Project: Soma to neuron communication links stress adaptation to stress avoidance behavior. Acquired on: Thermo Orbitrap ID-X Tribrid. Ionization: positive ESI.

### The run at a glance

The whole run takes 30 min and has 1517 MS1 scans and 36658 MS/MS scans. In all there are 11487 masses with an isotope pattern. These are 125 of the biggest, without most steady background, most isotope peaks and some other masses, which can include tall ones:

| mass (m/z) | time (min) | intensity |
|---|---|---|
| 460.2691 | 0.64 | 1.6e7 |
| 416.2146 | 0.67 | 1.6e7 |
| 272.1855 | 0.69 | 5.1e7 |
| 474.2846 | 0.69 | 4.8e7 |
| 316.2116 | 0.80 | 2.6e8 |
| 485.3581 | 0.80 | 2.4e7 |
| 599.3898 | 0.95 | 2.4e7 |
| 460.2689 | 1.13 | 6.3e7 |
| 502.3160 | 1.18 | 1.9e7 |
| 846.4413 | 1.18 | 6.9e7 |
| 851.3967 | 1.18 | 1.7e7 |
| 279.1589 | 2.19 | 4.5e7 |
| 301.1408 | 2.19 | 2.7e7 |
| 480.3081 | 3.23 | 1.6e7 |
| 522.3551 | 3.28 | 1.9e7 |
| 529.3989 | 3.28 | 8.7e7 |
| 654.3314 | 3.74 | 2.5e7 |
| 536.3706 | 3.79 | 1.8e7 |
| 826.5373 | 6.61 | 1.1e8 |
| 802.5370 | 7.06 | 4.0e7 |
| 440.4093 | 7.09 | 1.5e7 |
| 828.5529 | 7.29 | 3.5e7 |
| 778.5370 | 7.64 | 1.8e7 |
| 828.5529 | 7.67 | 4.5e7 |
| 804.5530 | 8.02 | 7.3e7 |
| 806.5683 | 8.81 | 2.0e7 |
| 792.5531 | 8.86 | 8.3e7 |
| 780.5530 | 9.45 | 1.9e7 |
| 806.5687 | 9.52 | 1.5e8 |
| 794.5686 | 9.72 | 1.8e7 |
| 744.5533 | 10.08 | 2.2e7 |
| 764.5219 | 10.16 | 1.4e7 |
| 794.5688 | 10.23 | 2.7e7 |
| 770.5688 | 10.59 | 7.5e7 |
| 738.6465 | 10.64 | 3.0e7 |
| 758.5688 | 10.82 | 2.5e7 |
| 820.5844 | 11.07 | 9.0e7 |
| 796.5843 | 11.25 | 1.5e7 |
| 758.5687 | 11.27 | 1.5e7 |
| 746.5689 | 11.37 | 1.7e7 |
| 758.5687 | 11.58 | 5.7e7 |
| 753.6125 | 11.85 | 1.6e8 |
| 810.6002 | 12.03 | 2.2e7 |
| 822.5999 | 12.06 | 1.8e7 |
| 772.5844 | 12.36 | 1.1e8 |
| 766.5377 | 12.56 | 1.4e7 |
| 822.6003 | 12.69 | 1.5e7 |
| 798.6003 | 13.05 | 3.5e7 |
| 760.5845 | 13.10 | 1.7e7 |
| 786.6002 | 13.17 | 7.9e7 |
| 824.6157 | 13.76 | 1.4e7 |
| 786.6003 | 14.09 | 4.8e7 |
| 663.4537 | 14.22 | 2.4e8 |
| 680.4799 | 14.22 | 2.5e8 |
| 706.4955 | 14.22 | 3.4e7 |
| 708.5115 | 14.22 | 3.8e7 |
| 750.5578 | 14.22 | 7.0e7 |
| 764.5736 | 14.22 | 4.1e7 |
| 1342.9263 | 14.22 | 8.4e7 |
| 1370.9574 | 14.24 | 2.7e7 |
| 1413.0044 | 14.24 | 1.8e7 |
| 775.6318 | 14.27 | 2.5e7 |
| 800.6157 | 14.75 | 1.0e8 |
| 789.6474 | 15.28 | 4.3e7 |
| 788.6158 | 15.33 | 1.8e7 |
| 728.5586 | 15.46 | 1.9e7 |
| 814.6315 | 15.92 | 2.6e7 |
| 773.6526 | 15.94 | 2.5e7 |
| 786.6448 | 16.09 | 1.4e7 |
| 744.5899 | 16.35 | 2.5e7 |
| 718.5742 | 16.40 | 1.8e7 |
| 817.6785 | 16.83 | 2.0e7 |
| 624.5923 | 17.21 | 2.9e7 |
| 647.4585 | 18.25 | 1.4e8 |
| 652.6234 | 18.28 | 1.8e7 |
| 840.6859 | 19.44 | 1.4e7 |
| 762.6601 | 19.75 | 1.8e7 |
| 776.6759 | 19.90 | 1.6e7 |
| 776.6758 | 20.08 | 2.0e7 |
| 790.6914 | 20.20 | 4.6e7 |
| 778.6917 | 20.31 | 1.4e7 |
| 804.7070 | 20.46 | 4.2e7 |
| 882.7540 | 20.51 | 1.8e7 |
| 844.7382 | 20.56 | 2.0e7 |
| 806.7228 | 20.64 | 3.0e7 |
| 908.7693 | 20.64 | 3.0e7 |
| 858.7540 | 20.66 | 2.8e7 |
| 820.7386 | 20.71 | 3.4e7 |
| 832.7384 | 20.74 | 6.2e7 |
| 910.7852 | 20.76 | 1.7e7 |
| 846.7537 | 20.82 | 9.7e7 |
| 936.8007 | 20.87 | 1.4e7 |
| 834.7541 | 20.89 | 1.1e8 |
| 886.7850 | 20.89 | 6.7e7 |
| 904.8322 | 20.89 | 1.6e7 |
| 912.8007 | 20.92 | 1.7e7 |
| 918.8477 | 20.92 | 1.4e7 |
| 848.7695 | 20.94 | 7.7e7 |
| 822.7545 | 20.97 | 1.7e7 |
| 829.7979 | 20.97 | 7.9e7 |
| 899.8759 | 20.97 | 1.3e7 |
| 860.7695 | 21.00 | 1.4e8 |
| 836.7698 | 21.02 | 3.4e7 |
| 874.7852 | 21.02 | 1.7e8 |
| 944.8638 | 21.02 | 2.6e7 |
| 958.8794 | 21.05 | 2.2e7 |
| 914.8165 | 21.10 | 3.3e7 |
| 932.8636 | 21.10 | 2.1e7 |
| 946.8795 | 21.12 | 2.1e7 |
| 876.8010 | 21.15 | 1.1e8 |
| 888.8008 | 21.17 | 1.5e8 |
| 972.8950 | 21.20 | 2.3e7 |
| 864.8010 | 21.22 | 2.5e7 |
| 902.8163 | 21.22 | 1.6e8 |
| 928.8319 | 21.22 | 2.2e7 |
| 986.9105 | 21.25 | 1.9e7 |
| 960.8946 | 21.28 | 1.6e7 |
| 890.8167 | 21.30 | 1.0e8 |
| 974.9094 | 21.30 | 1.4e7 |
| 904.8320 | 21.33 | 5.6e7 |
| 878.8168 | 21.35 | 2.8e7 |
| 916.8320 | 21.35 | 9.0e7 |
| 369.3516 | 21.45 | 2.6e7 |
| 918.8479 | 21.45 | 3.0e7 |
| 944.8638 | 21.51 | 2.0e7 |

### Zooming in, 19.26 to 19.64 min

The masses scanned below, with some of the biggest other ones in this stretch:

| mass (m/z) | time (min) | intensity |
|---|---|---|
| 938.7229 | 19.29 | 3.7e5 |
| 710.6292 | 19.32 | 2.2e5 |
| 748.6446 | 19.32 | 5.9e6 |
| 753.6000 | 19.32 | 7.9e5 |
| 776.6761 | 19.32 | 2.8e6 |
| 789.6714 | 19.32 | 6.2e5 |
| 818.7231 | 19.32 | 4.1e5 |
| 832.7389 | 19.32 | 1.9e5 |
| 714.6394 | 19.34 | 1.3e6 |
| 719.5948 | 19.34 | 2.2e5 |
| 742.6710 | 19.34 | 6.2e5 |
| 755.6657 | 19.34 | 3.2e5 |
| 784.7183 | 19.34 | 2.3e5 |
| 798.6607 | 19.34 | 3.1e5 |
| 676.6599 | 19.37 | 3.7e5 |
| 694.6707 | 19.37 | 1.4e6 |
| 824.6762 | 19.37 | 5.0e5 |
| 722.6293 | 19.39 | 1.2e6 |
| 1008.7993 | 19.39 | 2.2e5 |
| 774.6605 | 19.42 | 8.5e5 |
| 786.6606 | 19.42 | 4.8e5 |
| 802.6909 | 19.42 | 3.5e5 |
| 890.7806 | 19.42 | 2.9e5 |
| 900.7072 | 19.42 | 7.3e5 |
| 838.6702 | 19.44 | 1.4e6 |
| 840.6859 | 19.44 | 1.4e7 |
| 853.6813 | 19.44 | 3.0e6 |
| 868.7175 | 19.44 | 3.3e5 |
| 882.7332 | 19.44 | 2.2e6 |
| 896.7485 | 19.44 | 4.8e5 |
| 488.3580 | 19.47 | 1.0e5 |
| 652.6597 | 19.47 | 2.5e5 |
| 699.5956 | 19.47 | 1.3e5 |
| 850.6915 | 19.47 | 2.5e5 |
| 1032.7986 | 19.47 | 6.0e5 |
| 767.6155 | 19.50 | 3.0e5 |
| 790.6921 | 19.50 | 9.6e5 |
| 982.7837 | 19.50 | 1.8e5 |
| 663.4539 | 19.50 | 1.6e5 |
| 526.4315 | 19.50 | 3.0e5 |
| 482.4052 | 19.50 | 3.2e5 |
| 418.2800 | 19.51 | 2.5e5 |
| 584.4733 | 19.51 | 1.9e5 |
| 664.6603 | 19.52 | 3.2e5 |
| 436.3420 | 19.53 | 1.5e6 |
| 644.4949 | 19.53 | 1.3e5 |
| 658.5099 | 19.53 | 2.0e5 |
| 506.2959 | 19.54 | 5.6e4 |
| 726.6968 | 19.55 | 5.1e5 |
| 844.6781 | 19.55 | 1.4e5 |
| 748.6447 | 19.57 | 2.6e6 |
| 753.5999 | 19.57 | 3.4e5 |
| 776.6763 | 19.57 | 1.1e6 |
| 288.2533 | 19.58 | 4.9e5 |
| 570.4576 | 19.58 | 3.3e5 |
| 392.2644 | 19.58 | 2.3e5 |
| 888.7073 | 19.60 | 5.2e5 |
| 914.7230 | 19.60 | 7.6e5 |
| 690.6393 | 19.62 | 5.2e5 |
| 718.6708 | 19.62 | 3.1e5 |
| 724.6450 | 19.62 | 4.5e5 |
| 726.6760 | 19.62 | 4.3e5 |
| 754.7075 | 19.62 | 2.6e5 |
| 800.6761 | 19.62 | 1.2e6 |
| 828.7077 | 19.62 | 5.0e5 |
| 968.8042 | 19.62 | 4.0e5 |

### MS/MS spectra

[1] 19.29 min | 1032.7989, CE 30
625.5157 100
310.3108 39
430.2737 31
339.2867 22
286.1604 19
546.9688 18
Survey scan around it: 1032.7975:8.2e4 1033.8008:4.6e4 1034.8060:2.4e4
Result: Likely formula C61H110NO9P ([M+H]+, ion C61H111NO9P+). Class: Glycerophospholipids. A better scan would help confirm this.
Chance of each structure for C61H110NO9P [M+H]+:
CCC=CCC=CCC=CCC=CCC=CCCCC(=O)OC(COC(=O)CCCCCCCCCCCCCCCCC)COP(=O)(O)OCCNC(=O)CCCCCCCCCCCCCCCCC (0.22)
CCC=CCC=CCC=CCC=CCC=CCCCC(=O)OCC(COP(=O)(O)OCCNC(=O)CCCCCCCCCCCCCCCCC)OC(=O)CCCCCCCCCCCCCCCCC (0.19)
other (0.59)
Annotated peaks:
m/z 625.5157 C34H74O7P+
m/z 430.2737 C29H36NO2+
m/z 310.3108 C20H40NO+

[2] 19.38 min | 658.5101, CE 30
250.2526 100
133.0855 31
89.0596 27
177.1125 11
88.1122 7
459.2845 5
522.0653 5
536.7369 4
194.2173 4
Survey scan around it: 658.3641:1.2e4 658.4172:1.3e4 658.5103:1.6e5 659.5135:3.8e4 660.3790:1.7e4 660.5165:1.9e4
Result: Composition C33H72NO11+; not identified further. Class: Organooxygen compounds. A better scan would help confirm this.
Annotated peaks:
m/z 250.2526 C17H32N+
m/z 177.1125 C8H17O4+
m/z 133.0855 C6H13O3+
m/z 89.0596 C4H9O2+

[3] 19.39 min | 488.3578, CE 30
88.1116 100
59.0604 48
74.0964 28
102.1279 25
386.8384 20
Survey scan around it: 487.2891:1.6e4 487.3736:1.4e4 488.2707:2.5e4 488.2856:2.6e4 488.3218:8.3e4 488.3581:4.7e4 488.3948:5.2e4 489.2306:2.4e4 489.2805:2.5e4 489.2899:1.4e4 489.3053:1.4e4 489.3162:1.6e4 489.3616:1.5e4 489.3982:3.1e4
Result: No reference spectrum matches. Formula: undetermined. Fragments with one fitting formula: 102.1279 C6H16N+, 88.1116 C5H14N+, 74.0964 C4H12N+, 59.0604 C2H7N2+. The spectrum may be mixed.

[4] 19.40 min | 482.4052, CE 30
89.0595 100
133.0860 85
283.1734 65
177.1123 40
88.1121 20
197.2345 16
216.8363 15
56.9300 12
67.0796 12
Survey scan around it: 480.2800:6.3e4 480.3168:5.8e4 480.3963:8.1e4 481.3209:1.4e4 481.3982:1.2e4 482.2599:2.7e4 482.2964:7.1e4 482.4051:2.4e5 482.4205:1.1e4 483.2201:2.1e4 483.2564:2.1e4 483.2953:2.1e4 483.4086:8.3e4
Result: Composition C25H56NO7+; not identified further. Class: Organooxygen compounds.

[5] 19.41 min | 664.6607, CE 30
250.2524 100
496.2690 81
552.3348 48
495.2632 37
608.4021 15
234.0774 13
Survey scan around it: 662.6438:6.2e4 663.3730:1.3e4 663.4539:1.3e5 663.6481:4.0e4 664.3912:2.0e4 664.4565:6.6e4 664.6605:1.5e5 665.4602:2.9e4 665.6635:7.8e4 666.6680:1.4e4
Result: Likely formula C43H85NO3 ([M+H]+, ion C43H86NO3+). Some main peaks are unassigned, so the spectrum may be mixed.

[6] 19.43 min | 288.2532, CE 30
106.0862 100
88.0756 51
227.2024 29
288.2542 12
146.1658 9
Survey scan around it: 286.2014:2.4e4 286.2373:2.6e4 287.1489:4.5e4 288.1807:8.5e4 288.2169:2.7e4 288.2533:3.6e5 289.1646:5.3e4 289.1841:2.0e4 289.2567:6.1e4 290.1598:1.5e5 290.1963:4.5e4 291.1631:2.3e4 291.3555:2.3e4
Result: Lauryl diethanolamide, CCCCCCCCCCCC(=O)N(CCO)CCO or a close isomer (C16H33NO3, [M+H]+). Class: Fatty Acyls.
Chance of each structure for C16H33NO3 [M+H]+:
Lauryl diethanolamide, CCCCCCCCCCCC(=O)N(CCO)CCO (0.16)
other (0.84)
Annotated peaks:
m/z 288.2542 precursor
m/z 106.0862 C4H12NO2+ (loss of C12H22O)
m/z 88.0756 C4H10NO+

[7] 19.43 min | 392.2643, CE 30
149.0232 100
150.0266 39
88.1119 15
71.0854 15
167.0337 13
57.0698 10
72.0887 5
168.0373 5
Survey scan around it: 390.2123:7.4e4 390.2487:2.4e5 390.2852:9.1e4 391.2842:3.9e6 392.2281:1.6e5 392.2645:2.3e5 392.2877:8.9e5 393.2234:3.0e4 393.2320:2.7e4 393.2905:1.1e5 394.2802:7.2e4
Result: Best ion formula, uncertain: C19H38NO7+. This ion alone may not settle the call. The spectrum may be mixed.
Annotated peaks:
m/z 167.0337 C8H7O4+
m/z 149.0232 C8H5O3+
m/z 88.1119 C5H14N+
m/z 71.0854 C5H11+
m/z 57.0698 C4H9+

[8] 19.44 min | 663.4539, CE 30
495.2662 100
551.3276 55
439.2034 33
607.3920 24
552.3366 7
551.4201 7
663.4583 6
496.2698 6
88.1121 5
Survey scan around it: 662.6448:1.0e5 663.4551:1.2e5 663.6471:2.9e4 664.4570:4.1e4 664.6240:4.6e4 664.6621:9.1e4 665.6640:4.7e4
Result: [M+H]+ of C42H63O4P, probably Tris(2,4-di-tert-butylphenyl)phosphate, CC(C)(C)c1ccc(OP(=O)(Oc2ccc(C(C)(C)C)cc2C(C)(C)C)Oc2ccc(C(C)(C)C)cc2C(C)(C)C)c(C(C)(C)C)c1. Class: Organic phosphoric acids and derivatives.
Chance of each structure for C42H63O4P [M+H]+:
Tris(2,4-di-tert-butylphenyl)phosphate, CC(C)(C)c1ccc(OP(=O)(Oc2ccc(C(C)(C)C)cc2C(C)(C)C)Oc2ccc(C(C)(C)C)cc2C(C)(C)C)c(C(C)(C)C)c1 (0.82)
other (0.18)
Annotated peaks:
m/z 663.4583 precursor
m/z 551.3276 C34H48O4P+ (loss of C8H16)
m/z 495.2662 C30H40O4P+ (loss of C12H24)
m/z 439.2034 C26H32O4P+

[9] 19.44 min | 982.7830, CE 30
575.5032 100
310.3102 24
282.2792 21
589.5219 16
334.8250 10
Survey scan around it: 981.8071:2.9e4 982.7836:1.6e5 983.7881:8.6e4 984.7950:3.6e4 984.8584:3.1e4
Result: Likely formula C57H108NO9P ([M+H]+, ion C57H109NO9P+). A better scan would help confirm this.
Chance of each structure for C57H108NO9P [M+H]+:
CCCCCC=CCC=CCCCCCCCC(=O)OC(COC(=O)CCCCCCCCCCCCCCC)COP(=O)(O)OCCNC(=O)CCCCCCCCCCCCCCCCC (0.08)
CCCCCC=CCC=CCCCCCCCC(=O)OCC(COP(=O)(O)OCCNC(=O)CCCCCCCCCCCCCCCCC)OC(=O)CCCCCCCCCCCCCCC (0.05)
other (0.87)
Annotated peaks:
m/z 575.5032 C37H67O4+
m/z 310.3102 C20H40NO+
m/z 282.2792 C18H36NO+

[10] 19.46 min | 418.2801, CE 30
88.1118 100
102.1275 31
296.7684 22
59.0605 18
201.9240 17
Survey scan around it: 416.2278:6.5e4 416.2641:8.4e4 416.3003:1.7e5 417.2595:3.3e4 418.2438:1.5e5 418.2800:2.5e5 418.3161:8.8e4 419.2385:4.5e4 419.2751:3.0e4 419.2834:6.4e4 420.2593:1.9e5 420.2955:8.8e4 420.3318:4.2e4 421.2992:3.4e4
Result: Best ion formula, uncertain: C21H40NO7+. A better scan would help confirm this.
Annotated peaks:
m/z 102.1275 C6H16N+
m/z 88.1118 C5H14N+

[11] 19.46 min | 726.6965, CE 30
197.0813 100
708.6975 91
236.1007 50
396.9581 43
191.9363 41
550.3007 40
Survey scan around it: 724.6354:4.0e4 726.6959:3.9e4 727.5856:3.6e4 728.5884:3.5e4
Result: Best ion formula, uncertain: C45H92NO5+. A better scan would help confirm this. Some main peaks are unassigned, so the spectrum may be mixed.

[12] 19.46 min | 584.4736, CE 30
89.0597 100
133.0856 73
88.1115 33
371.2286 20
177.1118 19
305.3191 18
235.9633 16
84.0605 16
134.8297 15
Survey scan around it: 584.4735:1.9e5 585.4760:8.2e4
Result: Composition C30H66NO9+; not identified further. Class: Organooxygen compounds.
Annotated peaks:
m/z 305.3191 C22H41+
m/z 177.1118 C8H17O4+
m/z 133.0856 C6H13O3+
m/z 89.0597 C4H9O2+

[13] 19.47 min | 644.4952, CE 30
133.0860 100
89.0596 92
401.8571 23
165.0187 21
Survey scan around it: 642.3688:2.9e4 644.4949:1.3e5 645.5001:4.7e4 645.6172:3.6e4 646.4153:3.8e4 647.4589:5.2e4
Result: Best ion formula, uncertain: C32H70NO11+.
Chance of each structure for C32H66O11 [M+NH4]+:
CCCCCCCCCCCCOCCOCCOCCOCCOCCOCCOCCOCCOCCOCCO (0.48)
other (0.52)
Annotated peaks:
m/z 165.0187 C8H5O4+
m/z 133.0860 C6H13O3+
m/z 89.0596 C4H9O2+

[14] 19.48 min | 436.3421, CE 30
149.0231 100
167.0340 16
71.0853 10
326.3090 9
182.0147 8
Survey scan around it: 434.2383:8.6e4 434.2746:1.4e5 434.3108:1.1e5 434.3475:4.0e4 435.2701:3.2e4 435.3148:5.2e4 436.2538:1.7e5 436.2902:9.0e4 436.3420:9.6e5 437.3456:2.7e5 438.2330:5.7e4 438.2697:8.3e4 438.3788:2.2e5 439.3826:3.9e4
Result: Likely formula C26H42O4 ([M+NH4]+, ion C26H46NO4+). Class: Benzene and substituted derivatives.
Chance of each structure for C26H42O4 [M+NH4]+:
Dinonyl phthalate, CCCCCCCCCOC(=O)c1ccccc1C(=O)OCCCCCCCCC (0.11)
Octyl decyl phthalate, CCCCCCCCCCOC(=O)c1ccccc1C(=O)OCCCCCCCC (0.05)
1-O-heptyl 2-O-undecyl benzene-1,2-dicarboxylate, CCCCCCCCCCCOC(=O)c1ccccc1C(=O)OCCCCCCC (0.04)
bis(2-ethylheptyl) benzene-1,2-dicarboxylate, CCCCCC(CC)COC(=O)c1ccccc1C(=O)OCC(CC)CCCCC (0.03)
other (0.77)
Annotated peaks:
m/z 167.0340 C8H7O4+
m/z 149.0231 C8H5O3+
m/z 71.0853 C5H11+

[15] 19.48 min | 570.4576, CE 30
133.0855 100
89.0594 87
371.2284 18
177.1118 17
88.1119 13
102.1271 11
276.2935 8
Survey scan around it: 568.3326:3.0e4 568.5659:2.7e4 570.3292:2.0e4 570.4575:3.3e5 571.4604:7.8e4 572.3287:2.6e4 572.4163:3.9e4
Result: Likely formula C29H60O9 ([M+NH4]+, ion C29H64NO9+). Class: Organooxygen compounds.
Chance of each structure for C29H60O9 [M+NH4]+:
CCCCCCCCCCCC(C)OCCOCCOCCOCCOCCOCCOCCOCCO (0.26)
CCCCCCCCCCCCCOCCOCCOCCOCCOCCOCCOCCOCCO (0.14)
CCCCCCCCCCC(CC)OCCOCCOCCOCCOCCOCCOCCOCCO (in silico) (0.04)
CCCCCCC(CCCCCC)OCCOCCOCCOCCOCCOCCOCCOCCO (in silico) (0.03)
other (0.53)
Annotated peaks:
m/z 177.1118 C8H17O4+
m/z 133.0855 C6H13O3+
m/z 89.0594 C4H9O2+

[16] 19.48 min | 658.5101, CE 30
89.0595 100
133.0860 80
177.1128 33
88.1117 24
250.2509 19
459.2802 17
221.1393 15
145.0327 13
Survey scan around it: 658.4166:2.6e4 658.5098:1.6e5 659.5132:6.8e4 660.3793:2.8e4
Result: Composition C33H72NO11+; not identified further. Class: Organooxygen compounds.
Annotated peaks:
m/z 459.2802 C20H43O11+ (loss of C13H29N)
m/z 177.1128 C8H17O4+
m/z 133.0860 C6H13O3+
m/z 89.0595 C4H9O2+

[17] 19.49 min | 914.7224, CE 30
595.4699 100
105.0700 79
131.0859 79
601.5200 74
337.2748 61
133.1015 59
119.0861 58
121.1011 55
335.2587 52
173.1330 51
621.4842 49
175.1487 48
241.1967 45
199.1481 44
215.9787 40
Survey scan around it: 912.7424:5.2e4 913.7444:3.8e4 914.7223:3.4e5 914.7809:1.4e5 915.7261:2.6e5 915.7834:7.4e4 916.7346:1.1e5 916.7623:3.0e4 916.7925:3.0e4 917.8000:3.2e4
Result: Composition C59H96NO6+; not identified further. Class: Glycerolipids.
Annotated peaks:
m/z 601.5200 C42H67NO+•
m/z 595.4699 C39H63O4+
m/z 199.1481 C15H19+
m/z 175.1487 C13H19+
m/z 173.1330 C13H17+
m/z 133.1015 C10H13+
m/z 131.0859 C10H11+
m/z 121.1011 C9H13+
m/z 119.0861 C9H11+
m/z 105.0700 C8H9+

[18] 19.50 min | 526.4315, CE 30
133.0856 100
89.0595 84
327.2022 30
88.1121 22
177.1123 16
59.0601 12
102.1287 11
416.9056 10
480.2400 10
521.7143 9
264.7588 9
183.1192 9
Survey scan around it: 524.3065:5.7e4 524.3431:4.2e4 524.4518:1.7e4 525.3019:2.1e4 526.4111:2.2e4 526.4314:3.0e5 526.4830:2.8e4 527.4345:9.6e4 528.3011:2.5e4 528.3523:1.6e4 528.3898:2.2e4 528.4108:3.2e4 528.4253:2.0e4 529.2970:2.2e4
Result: Composition C27H60NO8+; not identified further. Class: Organooxygen compounds.

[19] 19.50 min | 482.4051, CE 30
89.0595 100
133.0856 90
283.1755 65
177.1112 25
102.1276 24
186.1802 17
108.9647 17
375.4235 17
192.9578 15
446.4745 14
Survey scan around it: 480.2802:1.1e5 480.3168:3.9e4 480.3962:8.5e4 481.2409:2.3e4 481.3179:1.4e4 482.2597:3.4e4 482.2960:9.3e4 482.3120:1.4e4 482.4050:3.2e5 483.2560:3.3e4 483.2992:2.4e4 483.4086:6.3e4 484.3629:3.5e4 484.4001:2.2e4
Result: Composition C25H56NO7+; not identified further. Class: Organooxygen compounds.
Annotated peaks:
m/z 283.1755 C12H27O7+ (loss of C13H29N)

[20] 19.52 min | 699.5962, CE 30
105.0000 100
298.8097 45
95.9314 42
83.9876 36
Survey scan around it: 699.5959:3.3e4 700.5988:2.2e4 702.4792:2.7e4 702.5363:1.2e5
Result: Reads as inorganic or metal-containing ion.

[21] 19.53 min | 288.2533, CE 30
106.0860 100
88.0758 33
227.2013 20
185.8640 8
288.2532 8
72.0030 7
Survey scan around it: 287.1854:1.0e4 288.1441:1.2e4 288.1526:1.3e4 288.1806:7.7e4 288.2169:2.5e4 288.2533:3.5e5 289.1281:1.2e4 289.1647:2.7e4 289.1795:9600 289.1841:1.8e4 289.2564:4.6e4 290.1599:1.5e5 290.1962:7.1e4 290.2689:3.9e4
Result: Lauryl diethanolamide, CCCCCCCCCCCC(=O)N(CCO)CCO or a close isomer (C16H33NO3, [M+H]+). Class: Fatty Acyls.
Chance of each structure for C16H33NO3 [M+H]+:
Lauryl diethanolamide, CCCCCCCCCCCC(=O)N(CCO)CCO (0.16)
other (0.84)
Annotated peaks:
m/z 288.2532 precursor
m/z 106.0860 C4H12NO2+ (loss of C12H22O)
m/z 88.0758 C4H10NO+

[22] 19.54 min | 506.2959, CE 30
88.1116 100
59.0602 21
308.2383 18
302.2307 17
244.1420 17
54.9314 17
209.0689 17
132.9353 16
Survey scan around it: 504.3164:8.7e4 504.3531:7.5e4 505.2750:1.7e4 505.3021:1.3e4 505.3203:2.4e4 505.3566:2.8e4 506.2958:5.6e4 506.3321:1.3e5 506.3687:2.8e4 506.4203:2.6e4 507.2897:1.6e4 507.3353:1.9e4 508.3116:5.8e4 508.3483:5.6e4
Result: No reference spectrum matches. Formula: undetermined. Fragments with one fitting formula: 88.1116 C5H14N+, 59.0602 C2H7N2+. The spectrum may be mixed.

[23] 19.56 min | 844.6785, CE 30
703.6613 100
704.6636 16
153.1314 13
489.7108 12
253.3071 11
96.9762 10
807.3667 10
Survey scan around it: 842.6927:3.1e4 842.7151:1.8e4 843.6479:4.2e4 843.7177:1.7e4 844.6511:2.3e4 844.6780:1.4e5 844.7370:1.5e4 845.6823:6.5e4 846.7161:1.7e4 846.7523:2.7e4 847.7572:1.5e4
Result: Fragments are those of a phosphatidylethanolamine. Mass fits PE 43:1, C48H94NO8P, as [M+H]+.

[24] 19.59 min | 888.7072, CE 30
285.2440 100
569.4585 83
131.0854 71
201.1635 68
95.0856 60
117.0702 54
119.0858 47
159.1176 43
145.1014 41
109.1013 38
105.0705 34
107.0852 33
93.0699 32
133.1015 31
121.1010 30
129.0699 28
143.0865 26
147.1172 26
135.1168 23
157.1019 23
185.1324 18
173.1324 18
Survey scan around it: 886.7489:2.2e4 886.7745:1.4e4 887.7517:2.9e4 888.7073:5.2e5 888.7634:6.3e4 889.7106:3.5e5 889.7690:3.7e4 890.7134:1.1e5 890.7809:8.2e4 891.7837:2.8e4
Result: Composition C57H94NO6+; not identified further. Class: Glycerolipids.
Annotated peaks:
m/z 569.4585 C40H59NO+•
m/z 285.2440 C20H31N+•
m/z 201.1635 C15H21+
m/z 185.1324 C14H17+
m/z 173.1324 C13H17+
m/z 157.1019 C12H13+
m/z 147.1172 C11H15+
m/z 145.1014 C11H13+
m/z 135.1168 C10H15+
m/z 133.1015 C10H13+
m/z 131.0854 C10H11+
m/z 129.0699 C10H9+
m/z 121.1010 C9H13+
m/z 119.0858 C9H11+
m/z 117.0702 C9H9+
m/z 109.1013 C8H13+
m/z 107.0852 C8H11+
m/z 105.0705 C8H9+
m/z 95.0856 C7H11+
m/z 93.0699 C7H9+

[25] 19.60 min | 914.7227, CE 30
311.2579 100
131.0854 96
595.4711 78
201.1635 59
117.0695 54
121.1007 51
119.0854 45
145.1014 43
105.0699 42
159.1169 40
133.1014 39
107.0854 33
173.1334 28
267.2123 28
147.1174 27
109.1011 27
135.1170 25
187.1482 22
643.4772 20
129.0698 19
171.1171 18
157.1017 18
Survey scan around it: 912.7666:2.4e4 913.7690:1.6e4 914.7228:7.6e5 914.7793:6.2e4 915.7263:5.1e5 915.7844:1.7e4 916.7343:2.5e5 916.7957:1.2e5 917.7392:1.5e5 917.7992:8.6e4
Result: Likely formula C59H92O6 ([M+NH4]+, ion C59H96NO6+). Class: Glycerolipids.
Annotated peaks:
m/z 595.4711 C39H63O4+
m/z 311.2579 C19H35O3+
m/z 201.1635 C15H21+
m/z 187.1482 C14H19+
m/z 171.1171 C13H15+
m/z 159.1169 C12H15+
m/z 157.1017 C12H13+
m/z 147.1174 C11H15+
m/z 145.1014 C11H13+
m/z 135.1170 C10H15+
m/z 133.1014 C10H13+
m/z 131.0854 C10H11+
m/z 129.0698 C10H9+
m/z 121.1007 C9H13+
m/z 119.0854 C9H11+
m/z 117.0695 C9H9+
m/z 109.1011 C8H13+
m/z 107.0854 C8H11+
m/z 105.0699 C8H9+

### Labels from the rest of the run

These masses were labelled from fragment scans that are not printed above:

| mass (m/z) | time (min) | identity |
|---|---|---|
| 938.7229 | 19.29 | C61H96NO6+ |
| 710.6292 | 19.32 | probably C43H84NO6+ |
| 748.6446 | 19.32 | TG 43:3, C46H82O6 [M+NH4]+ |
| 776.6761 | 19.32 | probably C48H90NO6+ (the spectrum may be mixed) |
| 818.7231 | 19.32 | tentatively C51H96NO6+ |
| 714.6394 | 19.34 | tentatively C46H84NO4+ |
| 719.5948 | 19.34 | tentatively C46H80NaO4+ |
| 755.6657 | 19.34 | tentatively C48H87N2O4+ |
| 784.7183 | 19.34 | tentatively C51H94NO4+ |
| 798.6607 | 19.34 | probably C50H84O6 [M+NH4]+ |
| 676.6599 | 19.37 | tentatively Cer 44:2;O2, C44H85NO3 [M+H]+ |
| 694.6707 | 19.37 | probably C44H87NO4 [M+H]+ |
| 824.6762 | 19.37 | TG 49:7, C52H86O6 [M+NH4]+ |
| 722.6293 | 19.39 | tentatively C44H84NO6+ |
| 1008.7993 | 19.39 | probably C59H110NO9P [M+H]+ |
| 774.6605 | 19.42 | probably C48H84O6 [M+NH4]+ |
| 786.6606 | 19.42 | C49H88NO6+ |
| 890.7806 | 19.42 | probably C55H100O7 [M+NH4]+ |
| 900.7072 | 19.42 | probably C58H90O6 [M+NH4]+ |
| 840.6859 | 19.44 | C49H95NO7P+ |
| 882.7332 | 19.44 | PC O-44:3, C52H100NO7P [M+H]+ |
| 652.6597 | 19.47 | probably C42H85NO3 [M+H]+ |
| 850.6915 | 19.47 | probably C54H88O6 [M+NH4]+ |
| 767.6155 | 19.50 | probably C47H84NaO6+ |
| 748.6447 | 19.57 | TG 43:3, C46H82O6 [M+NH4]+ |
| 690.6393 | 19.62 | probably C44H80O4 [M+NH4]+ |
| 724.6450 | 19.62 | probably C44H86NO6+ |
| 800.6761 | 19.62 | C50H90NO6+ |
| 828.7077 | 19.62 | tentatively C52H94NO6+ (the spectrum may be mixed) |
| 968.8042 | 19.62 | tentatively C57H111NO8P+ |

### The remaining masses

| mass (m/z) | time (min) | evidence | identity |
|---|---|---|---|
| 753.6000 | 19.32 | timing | probably [M+Na]+ of the molecule that gives 748.6446 (TG 43:3) |
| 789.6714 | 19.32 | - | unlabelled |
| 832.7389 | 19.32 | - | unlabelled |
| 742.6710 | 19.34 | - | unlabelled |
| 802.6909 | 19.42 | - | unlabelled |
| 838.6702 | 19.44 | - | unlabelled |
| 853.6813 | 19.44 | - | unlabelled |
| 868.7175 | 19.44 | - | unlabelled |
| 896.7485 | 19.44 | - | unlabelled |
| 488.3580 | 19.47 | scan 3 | unlabelled |
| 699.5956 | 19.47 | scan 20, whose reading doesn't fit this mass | unlabelled |
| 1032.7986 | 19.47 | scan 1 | probably C61H110NO9P [M+H]+ |
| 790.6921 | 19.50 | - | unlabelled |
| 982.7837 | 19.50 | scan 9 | probably C57H108NO9P [M+H]+ |
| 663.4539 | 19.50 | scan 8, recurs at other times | likely Tris(2,4-di-tert-butylphenyl)phosphate, C42H63O4P [M+H]+, usually a lab contaminant (perhaps background, or a peak's tail) |
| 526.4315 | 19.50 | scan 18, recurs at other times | C27H60NO8+ (perhaps background, or a peak's tail) |
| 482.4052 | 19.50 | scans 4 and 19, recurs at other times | C25H56NO7+ (perhaps background, or a peak's tail) |
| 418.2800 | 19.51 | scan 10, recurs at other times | tentatively C21H40NO7+ (perhaps background, or a peak's tail) |
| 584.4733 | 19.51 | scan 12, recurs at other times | C30H66NO9+ (perhaps background, or a peak's tail) |
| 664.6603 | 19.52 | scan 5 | probably C43H85NO3 [M+H]+ (the spectrum may be mixed) |
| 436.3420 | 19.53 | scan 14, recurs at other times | probably C26H42O4 [M+NH4]+ (perhaps background, or a peak's tail) |
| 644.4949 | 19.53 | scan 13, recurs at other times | tentatively C32H70NO11+ (perhaps background, or a peak's tail) |
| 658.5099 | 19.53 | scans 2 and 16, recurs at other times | probably C33H72NO11+ (perhaps background, or a peak's tail) |
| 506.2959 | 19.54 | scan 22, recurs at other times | unlabelled (perhaps background, or a peak's tail) |
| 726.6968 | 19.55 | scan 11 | tentatively C45H92NO5+ (the spectrum may be mixed) |
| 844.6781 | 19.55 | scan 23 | PE 43:1, C48H94NO8P [M+H]+ |
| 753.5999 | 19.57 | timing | probably [M+Na]+ of the molecule that gives 748.6447 (TG 43:3) |
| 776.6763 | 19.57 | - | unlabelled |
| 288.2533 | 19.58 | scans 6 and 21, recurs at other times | Lauryl diethanolamide or an isomer, C16H33NO3 [M+H]+, usually a lab contaminant (perhaps background, or a peak's tail) |
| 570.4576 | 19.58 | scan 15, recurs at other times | probably C29H60O9 [M+NH4]+ (perhaps background, or a peak's tail) |
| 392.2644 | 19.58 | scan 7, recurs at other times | tentatively C19H38NO7+ (the spectrum may be mixed) (perhaps background, or a peak's tail) |
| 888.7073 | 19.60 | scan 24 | C57H94NO6+ |
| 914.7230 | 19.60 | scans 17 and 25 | probably C59H92O6 [M+NH4]+ |
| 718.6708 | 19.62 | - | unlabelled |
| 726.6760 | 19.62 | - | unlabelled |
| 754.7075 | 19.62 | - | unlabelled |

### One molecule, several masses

- At 19.32 min, 2 masses probably come from one molecule, TG 43:3 (C46H82O6): 748.6446 [M+NH4]+ and 753.6000 [M+Na]+.
- At 19.57 min, 2 masses probably come from one molecule, TG 43:3 (C46H82O6): 748.6447 [M+NH4]+ and 753.5999 [M+Na]+.